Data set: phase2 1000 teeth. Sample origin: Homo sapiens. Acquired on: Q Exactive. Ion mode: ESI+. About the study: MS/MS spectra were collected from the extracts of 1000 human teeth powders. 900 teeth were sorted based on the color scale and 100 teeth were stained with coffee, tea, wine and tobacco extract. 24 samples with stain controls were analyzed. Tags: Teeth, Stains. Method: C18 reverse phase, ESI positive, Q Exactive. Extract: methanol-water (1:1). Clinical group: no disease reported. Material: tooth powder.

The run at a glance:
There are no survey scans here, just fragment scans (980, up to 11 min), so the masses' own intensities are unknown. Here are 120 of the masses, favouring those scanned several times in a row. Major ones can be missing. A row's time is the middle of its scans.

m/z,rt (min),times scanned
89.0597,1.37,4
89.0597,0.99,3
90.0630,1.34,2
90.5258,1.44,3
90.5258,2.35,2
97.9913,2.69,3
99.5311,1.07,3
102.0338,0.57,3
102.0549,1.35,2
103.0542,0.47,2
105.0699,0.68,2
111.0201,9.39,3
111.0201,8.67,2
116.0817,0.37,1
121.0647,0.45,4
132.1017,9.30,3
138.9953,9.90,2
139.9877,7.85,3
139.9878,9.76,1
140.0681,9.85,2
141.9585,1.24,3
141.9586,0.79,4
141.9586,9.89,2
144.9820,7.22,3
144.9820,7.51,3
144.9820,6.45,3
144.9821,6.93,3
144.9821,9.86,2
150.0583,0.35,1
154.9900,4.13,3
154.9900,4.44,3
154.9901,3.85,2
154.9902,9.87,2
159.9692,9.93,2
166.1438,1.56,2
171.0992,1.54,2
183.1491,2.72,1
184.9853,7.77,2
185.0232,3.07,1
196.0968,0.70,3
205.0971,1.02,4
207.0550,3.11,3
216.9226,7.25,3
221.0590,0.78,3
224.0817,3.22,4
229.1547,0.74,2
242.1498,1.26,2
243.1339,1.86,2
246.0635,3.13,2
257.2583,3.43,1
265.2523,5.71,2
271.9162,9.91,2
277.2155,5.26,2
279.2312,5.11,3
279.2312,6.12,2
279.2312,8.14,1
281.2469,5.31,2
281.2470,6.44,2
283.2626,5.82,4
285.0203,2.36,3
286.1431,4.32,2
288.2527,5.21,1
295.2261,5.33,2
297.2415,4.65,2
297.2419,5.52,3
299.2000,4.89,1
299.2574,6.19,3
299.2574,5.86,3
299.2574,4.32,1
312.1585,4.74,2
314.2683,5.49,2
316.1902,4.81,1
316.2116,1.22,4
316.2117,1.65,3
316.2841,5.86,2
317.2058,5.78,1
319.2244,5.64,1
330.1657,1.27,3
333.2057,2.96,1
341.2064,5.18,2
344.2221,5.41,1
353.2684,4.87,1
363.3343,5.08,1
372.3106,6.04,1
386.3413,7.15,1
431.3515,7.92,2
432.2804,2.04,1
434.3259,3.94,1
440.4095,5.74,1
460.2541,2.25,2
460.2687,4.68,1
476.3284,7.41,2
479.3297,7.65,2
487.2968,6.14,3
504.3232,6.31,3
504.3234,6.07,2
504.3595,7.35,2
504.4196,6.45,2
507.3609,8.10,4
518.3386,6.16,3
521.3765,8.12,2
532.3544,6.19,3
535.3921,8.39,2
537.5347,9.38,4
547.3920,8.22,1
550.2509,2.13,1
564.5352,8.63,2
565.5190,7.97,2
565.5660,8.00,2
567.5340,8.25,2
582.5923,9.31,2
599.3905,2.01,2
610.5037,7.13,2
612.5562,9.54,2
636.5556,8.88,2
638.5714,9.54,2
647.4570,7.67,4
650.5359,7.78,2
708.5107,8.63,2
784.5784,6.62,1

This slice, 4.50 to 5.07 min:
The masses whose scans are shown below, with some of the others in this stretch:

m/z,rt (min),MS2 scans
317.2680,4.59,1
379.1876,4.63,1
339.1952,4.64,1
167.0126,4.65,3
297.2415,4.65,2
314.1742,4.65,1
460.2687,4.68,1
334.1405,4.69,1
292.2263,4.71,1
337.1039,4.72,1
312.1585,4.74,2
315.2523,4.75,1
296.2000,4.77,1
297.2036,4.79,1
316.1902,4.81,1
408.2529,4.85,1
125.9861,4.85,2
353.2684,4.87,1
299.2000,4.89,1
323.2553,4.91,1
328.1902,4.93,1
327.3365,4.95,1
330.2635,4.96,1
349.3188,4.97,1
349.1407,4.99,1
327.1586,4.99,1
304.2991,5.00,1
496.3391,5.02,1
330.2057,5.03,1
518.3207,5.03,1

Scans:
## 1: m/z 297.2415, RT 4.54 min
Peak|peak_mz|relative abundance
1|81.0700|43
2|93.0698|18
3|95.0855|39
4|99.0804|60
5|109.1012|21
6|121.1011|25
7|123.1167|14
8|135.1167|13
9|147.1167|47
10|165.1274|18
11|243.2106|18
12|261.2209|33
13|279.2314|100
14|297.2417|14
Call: Composition C18H33O3+; not identified further. Estimated probability 1.00.
Assigned peaks: 81.0700 C6H9+ | 93.0698 C7H9+ | 95.0855 C7H11+ | 99.0804 C6H11O+ | 109.1012 C8H13+ | 121.1011 C9H13+ | 123.1167 C9H15+ | 135.1167 C10H15+ | 147.1167 C11H15+ | 165.1274 C11H17O+ | 243.2106 C18H27+ | 261.2209 C18H29O+ | 279.2314 C18H31O2+ | 297.2417 C18H33O3+ (precursor)

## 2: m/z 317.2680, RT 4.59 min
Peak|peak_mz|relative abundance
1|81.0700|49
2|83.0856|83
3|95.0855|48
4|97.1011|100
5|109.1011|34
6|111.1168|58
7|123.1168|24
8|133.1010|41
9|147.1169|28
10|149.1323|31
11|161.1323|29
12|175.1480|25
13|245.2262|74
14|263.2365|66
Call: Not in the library, but it fragments like 8-hydroxy-8-(3-octyloxiran-2-yl)octanoic acid (CCCCCCCCC1OC1C(O)CCCCCCC(=O)O) offset by +2.0157 = +H2. 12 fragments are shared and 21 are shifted. That gives C18H36O4 ([M+H]+). The scaffold is a hypothesis.
Assigned peaks: 81.0700 C6H9+ | 83.0856 C6H11+ | 95.0855 C7H11+ | 97.1011 C7H13+ | 109.1011 C8H13+ | 111.1168 C8H15+ | 123.1168 C9H15+ | 133.1010 C10H13+ | 147.1169 C11H15+ | 149.1323 C11H17+ | 161.1323 C12H17+ | 245.2262 C18H29+ | 263.2365 C18H31O+

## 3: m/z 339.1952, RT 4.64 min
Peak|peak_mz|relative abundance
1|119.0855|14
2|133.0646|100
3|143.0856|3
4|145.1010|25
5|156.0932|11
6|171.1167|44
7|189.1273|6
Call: Composition C22H27O3+; not identified further. Estimated probability 1.00. Class: Benzene and substituted derivatives.
Assigned peaks: 119.0855 C9H11+ | 133.0646 C9H9O+ | 145.1010 C11H13+ | 156.0932 C12H12+• | 171.1167 C13H15+ | 189.1273 C13H17O+

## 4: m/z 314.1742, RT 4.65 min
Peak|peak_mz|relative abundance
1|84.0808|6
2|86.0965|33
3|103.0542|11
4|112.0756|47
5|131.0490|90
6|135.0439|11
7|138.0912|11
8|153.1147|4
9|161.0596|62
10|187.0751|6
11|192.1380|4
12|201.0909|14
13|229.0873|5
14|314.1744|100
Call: Composition C19H24NO3+; not identified further. Estimated probability 1.00. Class: Benzodioxoles.
Assigned peaks: 84.0808 C5H10N+ | 86.0965 C5H12N+ | 103.0542 C8H7+ | 112.0756 C6H10NO+ | 131.0490 C9H7O+ | 135.0439 C8H7O2+ | 138.0912 C8H12NO+ | 161.0596 C10H9O2+ | 187.0751 C12H11O2+ | 192.1380 C12H18NO+ | 201.0909 C13H13O2+ | 314.1744 C19H24NO3+ (precursor)

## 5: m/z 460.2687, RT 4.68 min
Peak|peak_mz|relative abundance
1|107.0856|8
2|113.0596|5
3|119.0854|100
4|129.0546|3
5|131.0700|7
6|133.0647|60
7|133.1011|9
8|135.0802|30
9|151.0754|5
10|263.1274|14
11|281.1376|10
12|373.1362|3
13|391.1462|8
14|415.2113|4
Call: C26H38NO6+; most likely C26H34O6 as [M+NH4]+. No structure assigned. Estimated probability 0.81.
Assigned peaks: 107.0856 C8H11+ | 113.0596 C6H9O2+ | 119.0854 C9H11+ | 131.0700 C6H11O3+ | 133.0647 C9H9O+ | 133.1011 C10H13+ | 135.0802 C9H11O+ | 151.0754 C9H11O2+ | 263.1274 C15H19O4+ | 281.1376 C15H21O5+ | 415.2113 C24H31O6+

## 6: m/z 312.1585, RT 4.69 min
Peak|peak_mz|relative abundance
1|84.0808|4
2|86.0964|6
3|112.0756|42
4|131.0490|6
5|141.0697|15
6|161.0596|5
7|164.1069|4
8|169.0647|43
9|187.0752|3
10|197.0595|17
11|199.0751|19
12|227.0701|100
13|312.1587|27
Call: [M+H]+ of C19H21NO3, probably Piperettine, O=C(C=CC=CC=Cc1ccc2c(c1)OCO2)N1CCCCC1. Estimated probability 0.72. Class: Benzodioxoles.
Ranked candidates for C19H21NO3 [M+H]+: Piperettine, O=C(C=CC=CC=Cc1ccc2c(c1)OCO2)N1CCCCC1: 72% | other: 28%
Assigned peaks: 84.0808 C5H10N+ tetrahydropyridinium (piperidine type) | 86.0964 C5H12N+ | 112.0756 C6H10NO+ | 131.0490 C9H7O+ | 141.0697 C11H9+ | 161.0596 C10H9O2+ | 164.1069 C10H14NO+ | 169.0647 C12H9O+ | 197.0595 C13H9O2+ | 199.0751 C13H11O2+ | 227.0701 C14H11O3+ | 312.1587 C19H22NO3+ (precursor)

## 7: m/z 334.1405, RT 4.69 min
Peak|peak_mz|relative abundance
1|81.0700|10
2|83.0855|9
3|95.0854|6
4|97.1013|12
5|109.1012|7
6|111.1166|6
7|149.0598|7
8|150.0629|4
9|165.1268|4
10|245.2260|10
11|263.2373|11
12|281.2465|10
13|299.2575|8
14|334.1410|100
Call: Appears at about the same time as scan 6, and together they fit one molecule, C19H21NO3, as [M+H]+ there and [M+Na]+ here. The ion is then C19H21NNaO3+.
Assigned peaks: 81.0700 C6H9+ | 83.0855 C6H11+ | 95.0854 C7H11+ | 97.1013 C7H13+ | 109.1012 C8H13+ | 111.1166 C8H15+ | 149.0598 C9H9O2+ | 165.1268 C11H17O+ | 334.1410 C19H21NNaO3+ (precursor)

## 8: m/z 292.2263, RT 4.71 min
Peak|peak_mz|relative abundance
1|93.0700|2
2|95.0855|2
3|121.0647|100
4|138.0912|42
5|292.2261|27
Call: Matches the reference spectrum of N-[2-(4-hydroxyphenyl)ethyl]decanamide. Formula C18H29NO2, ion [M+H]+, structure CCCCCCCCCC(=O)NCCc1ccc(O)cc1. Compound class: Benzenoids / Phenols.
Assigned peaks: 93.0700 C7H9+ | 95.0855 C7H11+ | 121.0647 C8H9O+ | 138.0912 C8H12NO+ | 292.2261 C18H30NO2+ (precursor)

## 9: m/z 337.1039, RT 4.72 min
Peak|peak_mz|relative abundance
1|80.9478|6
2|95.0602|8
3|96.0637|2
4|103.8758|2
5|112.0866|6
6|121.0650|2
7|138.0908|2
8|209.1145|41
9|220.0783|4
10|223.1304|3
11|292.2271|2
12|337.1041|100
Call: Composition C18H18NaO5+; not identified further. This ion alone may not settle the call.

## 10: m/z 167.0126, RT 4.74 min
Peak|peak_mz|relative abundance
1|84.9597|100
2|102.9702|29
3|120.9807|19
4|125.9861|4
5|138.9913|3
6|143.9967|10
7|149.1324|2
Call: Likely inorganic or metal-containing ion. Estimated probability 0.80.

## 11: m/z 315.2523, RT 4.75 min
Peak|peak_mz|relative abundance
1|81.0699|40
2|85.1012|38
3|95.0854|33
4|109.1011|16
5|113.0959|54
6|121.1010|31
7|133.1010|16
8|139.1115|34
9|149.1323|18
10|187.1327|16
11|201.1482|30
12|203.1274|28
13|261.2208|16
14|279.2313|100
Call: C18H35O4+; most likely C18H34O4 as [M+H]+. No structure assigned. Estimated probability 0.77.
Ranked candidates for C18H34O4 [M+H]+: 18-hydroxy-(9,10)-epoxy-octadecanoate, O=C(O)CCCCCCCC1OC1CCCCCCCCO: 10% | other: 90%
Assigned peaks: 81.0699 C6H9+ | 85.1012 C6H13+ | 95.0854 C7H11+ | 109.1011 C8H13+ | 113.0959 C7H13O+ | 121.1010 C9H13+ | 133.1010 C10H13+ | 139.1115 C9H15O+ | 149.1323 C11H17+ | 187.1327 C10H19O3+ | 201.1482 C11H21O3+ | 203.1274 C10H19O4+ | 261.2208 C18H29O+ | 279.2313 C18H31O2+

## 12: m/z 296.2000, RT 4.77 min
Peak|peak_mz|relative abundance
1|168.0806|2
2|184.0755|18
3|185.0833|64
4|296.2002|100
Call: Composition C20H26NO+; not identified further. Estimated probability 1.00. Class: Quinolines and derivatives.
Assigned peaks: 184.0755 C12H10NO+ | 185.0833 C12H11NO+• | 296.2002 C20H26NO+ (precursor)

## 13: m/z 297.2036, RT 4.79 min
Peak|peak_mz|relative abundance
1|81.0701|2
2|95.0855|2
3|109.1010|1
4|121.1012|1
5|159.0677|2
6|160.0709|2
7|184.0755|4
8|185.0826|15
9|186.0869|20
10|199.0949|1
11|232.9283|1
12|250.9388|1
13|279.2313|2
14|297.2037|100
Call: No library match. Formula: undetermined. By mass alone: 95.0855 C7H11+, 81.0701 C6H9+.

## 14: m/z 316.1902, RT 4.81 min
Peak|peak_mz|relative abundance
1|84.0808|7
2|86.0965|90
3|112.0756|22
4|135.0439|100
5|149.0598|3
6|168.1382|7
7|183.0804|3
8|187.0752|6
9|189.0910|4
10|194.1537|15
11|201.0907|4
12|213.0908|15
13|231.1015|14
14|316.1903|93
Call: [M+H]+ of C19H25NO3. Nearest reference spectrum piperettine, O=C(CCCCC=Cc1ccc2c(c1)OCO2)N1CCCCC1; the fit is partial, so an isomer is as likely.
Assigned peaks: 84.0808 C5H10N+ | 86.0965 C5H12N+ | 112.0756 C6H10NO+ | 135.0439 C8H7O2+ | 187.0752 C12H11O2+ | 189.0910 C12H13O2+ | 194.1537 C12H20NO+ | 213.0908 C14H13O2+ | 231.1015 C14H15O3+ | 316.1903 C19H26NO3+ (precursor)

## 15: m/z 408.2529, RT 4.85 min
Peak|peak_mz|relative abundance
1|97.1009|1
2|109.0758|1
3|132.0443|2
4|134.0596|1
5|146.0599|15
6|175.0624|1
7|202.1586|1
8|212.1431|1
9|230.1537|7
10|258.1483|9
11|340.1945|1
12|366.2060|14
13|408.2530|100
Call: C26H34NO3+; most likely C26H33NO3 as [M+H]+. No structure assigned. Estimated probability 0.88.
Assigned peaks: 97.1009 C7H13+ | 132.0443 C8H6NO+ | 146.0599 C9H8NO+ | 202.1586 C14H20N+ | 230.1537 C15H20NO+ | 258.1483 C16H20NO2+ | 366.2060 C23H28NO3+ | 408.2530 C26H34NO3+ (precursor)

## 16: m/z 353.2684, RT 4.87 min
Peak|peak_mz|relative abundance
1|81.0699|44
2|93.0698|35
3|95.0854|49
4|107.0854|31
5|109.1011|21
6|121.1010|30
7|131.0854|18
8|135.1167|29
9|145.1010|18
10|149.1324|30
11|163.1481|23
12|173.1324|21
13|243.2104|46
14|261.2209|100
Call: [M+H]+ of MG 18:3, C21H36O4. Estimated probability 0.92.
Assigned peaks: 81.0699 C6H9+ | 93.0698 C7H9+ | 95.0854 C7H11+ | 107.0854 C8H11+ | 109.1011 C8H13+ | 121.1010 C9H13+ | 131.0854 C10H11+ | 135.1167 C10H15+ | 145.1010 C11H13+ | 149.1324 C11H17+ | 163.1481 C12H19+ | 173.1324 C13H17+ | 243.2104 C18H27+ | 261.2209 C18H29O+

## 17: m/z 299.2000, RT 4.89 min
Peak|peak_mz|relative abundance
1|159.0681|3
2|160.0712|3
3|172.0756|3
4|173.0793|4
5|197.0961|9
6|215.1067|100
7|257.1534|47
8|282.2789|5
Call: C20H27O2+; most likely C20H26O2 as [M+H]+. No structure assigned. Estimated probability 0.81.
Ranked candidates for C20H26O2 [M+H]+: Cc1cc(O)c(C(C)C)cc1-c1cc(C(C)C)c(O)cc1C: 27% | Cc1cc(O)c(-c2c(O)cc(C)cc2C(C)C)c(C(C)C)c1: 6% | Cc1cc(-c2cc(C)cc(C(C)C)c2O)c(O)c(C(C)C)c1: 6% | Cc1cc(-c2cc(C)c(O)cc2C(C)C)c(C(C)C)cc1O: 5% | Cc1cc(-c2cc(C)c(O)c(C(C)C)c2)cc(C(C)C)c1O: 4% | other: 52%
Assigned peaks: 197.0961 C14H13O+ | 215.1067 C14H15O2+ | 257.1534 C17H21O2+

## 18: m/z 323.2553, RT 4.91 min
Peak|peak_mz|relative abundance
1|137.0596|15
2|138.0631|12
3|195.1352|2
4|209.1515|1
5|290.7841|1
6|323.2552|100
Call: Ion formula probably C18H36NaO3+.

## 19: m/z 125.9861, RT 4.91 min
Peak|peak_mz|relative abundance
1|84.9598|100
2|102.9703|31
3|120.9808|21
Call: Reads as calcium adduct ion (CaC3H4NO2+). Estimated probability 0.65.

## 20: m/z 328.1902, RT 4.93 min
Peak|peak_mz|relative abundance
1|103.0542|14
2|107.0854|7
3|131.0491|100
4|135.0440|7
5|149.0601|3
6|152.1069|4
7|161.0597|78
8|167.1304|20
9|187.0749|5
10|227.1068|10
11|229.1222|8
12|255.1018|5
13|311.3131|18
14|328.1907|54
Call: Composition C20H26NO3+; not identified further. Estimated probability 1.00. Class: Benzodioxoles.
Assigned peaks: 103.0542 C8H7+ | 107.0854 C8H11+ | 131.0491 C9H7O+ | 135.0440 C8H7O2+ | 161.0597 C10H9O2+ | 187.0749 C12H11O2+ | 227.1068 C15H15O2+ | 229.1222 C15H17O2+ | 255.1018 C16H15O3+ | 328.1907 C20H26NO3+ (precursor)

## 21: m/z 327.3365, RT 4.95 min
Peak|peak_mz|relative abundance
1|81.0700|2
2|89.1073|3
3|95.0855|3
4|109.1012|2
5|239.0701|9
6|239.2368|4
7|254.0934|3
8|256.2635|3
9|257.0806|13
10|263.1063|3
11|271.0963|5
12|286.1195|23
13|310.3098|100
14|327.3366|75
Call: C20H43N2O+; most likely C20H42N2O as [M+H]+. No structure assigned. Estimated probability 1.00. Class: Fatty Acyls.
Assigned peaks: 239.2368 C16H31O+ | 310.3098 C20H40NO+ | 327.3366 C20H43N2O+ (precursor)

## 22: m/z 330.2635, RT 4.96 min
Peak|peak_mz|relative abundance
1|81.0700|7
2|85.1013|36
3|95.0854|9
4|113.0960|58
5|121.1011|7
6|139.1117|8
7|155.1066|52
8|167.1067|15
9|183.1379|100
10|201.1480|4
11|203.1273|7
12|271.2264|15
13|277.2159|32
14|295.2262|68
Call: Composition C18H36NO4+; not identified further. Estimated probability 1.00. Class: Fatty Acyls.
Assigned peaks: 81.0700 C6H9+ | 85.1013 C6H13+ | 95.0854 C7H11+ | 113.0960 C7H13O+ | 121.1011 C9H13+ | 139.1117 C9H15O+ | 155.1066 C9H15O2+ | 167.1067 C10H15O2+ | 183.1379 C11H19O2+ | 201.1480 C11H21O3+ | 203.1273 C10H19O4+ | 271.2264 C16H31O3+ | 277.2159 C18H29O2+ | 295.2262 C18H31O3+

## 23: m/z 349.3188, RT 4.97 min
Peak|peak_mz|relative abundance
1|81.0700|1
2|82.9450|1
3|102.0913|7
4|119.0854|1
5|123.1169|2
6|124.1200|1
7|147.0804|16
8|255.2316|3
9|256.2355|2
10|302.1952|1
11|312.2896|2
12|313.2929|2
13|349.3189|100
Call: Comes out with scan 21, and the two masses fit one molecule, C20H42N2O, as [M+H]+ there and [M+Na]+ here. The ion is then C20H42N2NaO+.

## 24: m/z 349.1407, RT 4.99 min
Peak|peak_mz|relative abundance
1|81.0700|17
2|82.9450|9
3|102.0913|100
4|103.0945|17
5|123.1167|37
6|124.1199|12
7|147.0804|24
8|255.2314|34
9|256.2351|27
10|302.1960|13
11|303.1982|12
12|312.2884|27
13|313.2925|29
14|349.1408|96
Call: Ion formula probably C20H22NaO4+. This ion alone may not settle the call.

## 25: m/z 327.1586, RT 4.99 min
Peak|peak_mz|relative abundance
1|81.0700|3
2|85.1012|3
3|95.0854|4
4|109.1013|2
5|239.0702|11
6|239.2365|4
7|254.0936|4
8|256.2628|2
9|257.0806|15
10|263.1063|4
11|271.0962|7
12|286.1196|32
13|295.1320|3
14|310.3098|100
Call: C20H23O4+; most likely C20H22O4 as [M+H]+. No structure assigned.

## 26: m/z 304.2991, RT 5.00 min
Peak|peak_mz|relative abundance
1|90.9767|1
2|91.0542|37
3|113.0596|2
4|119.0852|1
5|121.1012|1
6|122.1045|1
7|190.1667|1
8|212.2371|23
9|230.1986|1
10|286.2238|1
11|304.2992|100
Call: [M]+ of C21H38N: Benzododecinium, CCCCCCCCCCCC[N+](C)(C)Cc1ccccc1, or an isomer much like it. Estimated probability 0.96. Class: Benzene and substituted derivatives.
Assigned peaks: 91.0542 C7H7+ | 212.2371 C14H30N+ | 304.2992 C21H38N+ (precursor)

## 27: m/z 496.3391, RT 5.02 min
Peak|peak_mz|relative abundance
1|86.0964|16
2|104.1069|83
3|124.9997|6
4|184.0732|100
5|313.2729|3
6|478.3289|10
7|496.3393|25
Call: Lipid: LPC 16:0 (C24H50NO7P, [M+H]+).
Assigned peaks: 86.0964 C5H12N+ | 104.1069 C5H14NO+ | 124.9997 C2H6O4P+ | 184.0732 C5H15NO4P+ | 478.3289 C24H49NO6P+ | 496.3393 C24H51NO7P+ (precursor)

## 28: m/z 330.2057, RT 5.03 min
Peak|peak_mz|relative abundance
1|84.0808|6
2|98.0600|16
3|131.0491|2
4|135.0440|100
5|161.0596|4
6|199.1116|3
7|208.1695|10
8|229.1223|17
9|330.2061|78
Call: [M+H]+ of C20H27NO3; best candidate, uncertain: Piperamide-C9:1, O=C(CCCCCCC=Cc1ccc2c(c1)OCO2)N1CCCC1. Estimated probability 0.53. Class: Benzodioxoles.
Ranked candidates for C20H27NO3 [M+H]+: Piperamide-C9:1, O=C(CCCCCCC=Cc1ccc2c(c1)OCO2)N1CCCC1: 53% | other: 47%
Assigned peaks: 84.0808 C5H10N+ | 98.0600 C5H8NO+ | 135.0440 C8H7O2+ | 161.0596 C10H9O2+ | 208.1695 C13H22NO+ | 229.1223 C15H17O2+ | 330.2061 C20H28NO3+ (precursor)

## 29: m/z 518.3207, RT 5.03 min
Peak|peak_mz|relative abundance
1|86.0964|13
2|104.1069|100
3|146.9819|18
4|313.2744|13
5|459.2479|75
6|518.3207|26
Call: Appears at about the same time as scan 27, and the two masses fit one molecule, C24H50NO7P, as [M+H]+ there and [M+Na]+ here. LPC 16:0, C24H50NO7P, [M+Na]+ (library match). Class: lysophosphatidylcholine.
Assigned peaks: 86.0964 C5H12N+ | 104.1069 C5H14NO+ | 146.9819 C2H5NaO4P+ | 313.2744 C19H37O3+ | 459.2479 C21H41NaO7P+ | 518.3207 C24H50NNaO7P+ (precursor)

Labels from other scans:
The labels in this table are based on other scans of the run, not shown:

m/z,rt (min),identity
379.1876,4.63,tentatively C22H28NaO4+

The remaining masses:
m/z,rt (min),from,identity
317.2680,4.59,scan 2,probably C18H36O4 [M+H]+
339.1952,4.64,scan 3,C22H27O3+
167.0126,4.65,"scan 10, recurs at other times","probably an inorganic or metal-containing ion (perhaps background, or a peak's tail)"
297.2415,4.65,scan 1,C18H33O3+
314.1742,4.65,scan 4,C19H24NO3+
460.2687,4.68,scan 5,probably C26H34O6 [M+NH4]+
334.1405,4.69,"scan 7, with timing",probably [M+Na]+ of the molecule that gives 312.1585 (likely Piperettine)
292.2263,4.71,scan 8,"putatively N-[2-(4-hydroxyphenyl)ethyl]decanamide, C18H29NO2 [M+H]+"
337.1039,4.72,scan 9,probably C18H18NaO5+
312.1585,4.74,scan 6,"likely Piperettine, C19H21NO3 [M+H]+"
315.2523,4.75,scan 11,probably C18H34O4 [M+H]+
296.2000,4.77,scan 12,C20H26NO+
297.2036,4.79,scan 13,unknown
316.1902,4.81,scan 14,"tentatively piperettine or an isomer, C19H25NO3 [M+H]+"
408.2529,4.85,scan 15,probably C26H33NO3 [M+H]+
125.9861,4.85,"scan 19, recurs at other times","probably a calcium adduct ion (perhaps background, or a peak's tail)"
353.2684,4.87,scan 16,"MG 18:3, C21H36O4 [M+H]+"
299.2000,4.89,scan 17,probably C20H26O2 [M+H]+
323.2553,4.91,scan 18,tentatively C18H36NaO3+
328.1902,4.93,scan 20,C20H26NO3+
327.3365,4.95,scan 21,probably C20H42N2O [M+H]+
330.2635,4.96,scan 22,C18H36NO4+
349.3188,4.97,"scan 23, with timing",probably [M+Na]+ of the molecule that gives 327.3365 (C20H42N2O)
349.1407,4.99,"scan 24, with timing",probably [M+Na]+ of the molecule that gives 327.1586 (C20H22O4)
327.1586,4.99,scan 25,probably C20H22O4 [M+H]+
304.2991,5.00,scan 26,"Benzododecinium or an isomer, C21H38N [M]+, usually a lab contaminant"
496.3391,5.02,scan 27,"LPC 16:0, C24H50NO7P [M+H]+"
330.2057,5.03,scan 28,"tentatively Piperamide-C9:1, C20H27NO3 [M+H]+"
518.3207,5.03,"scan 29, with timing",probably [M+Na]+ of the molecule that gives 496.3391 (LPC 16:0)

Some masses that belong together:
- At 4.74 min, 2 masses probably come from one molecule, likely Piperettine (C19H21NO3): 312.1585 [M+H]+ and 334.1405 [M+Na]+.
- At 4.95 min, 2 masses probably come from one molecule, C20H42N2O: 327.3365 [M+H]+ and 349.3188 [M+Na]+.
- At 4.99 min, 2 masses probably come from one molecule, C20H22O4: 327.1586 [M+H]+ and 349.1407 [M+Na]+.
- At 5.02 min, 2 masses probably come from one molecule, LPC 16:0 (C24H50NO7P): 496.3391 [M+H]+ and 518.3207 [M+Na]+.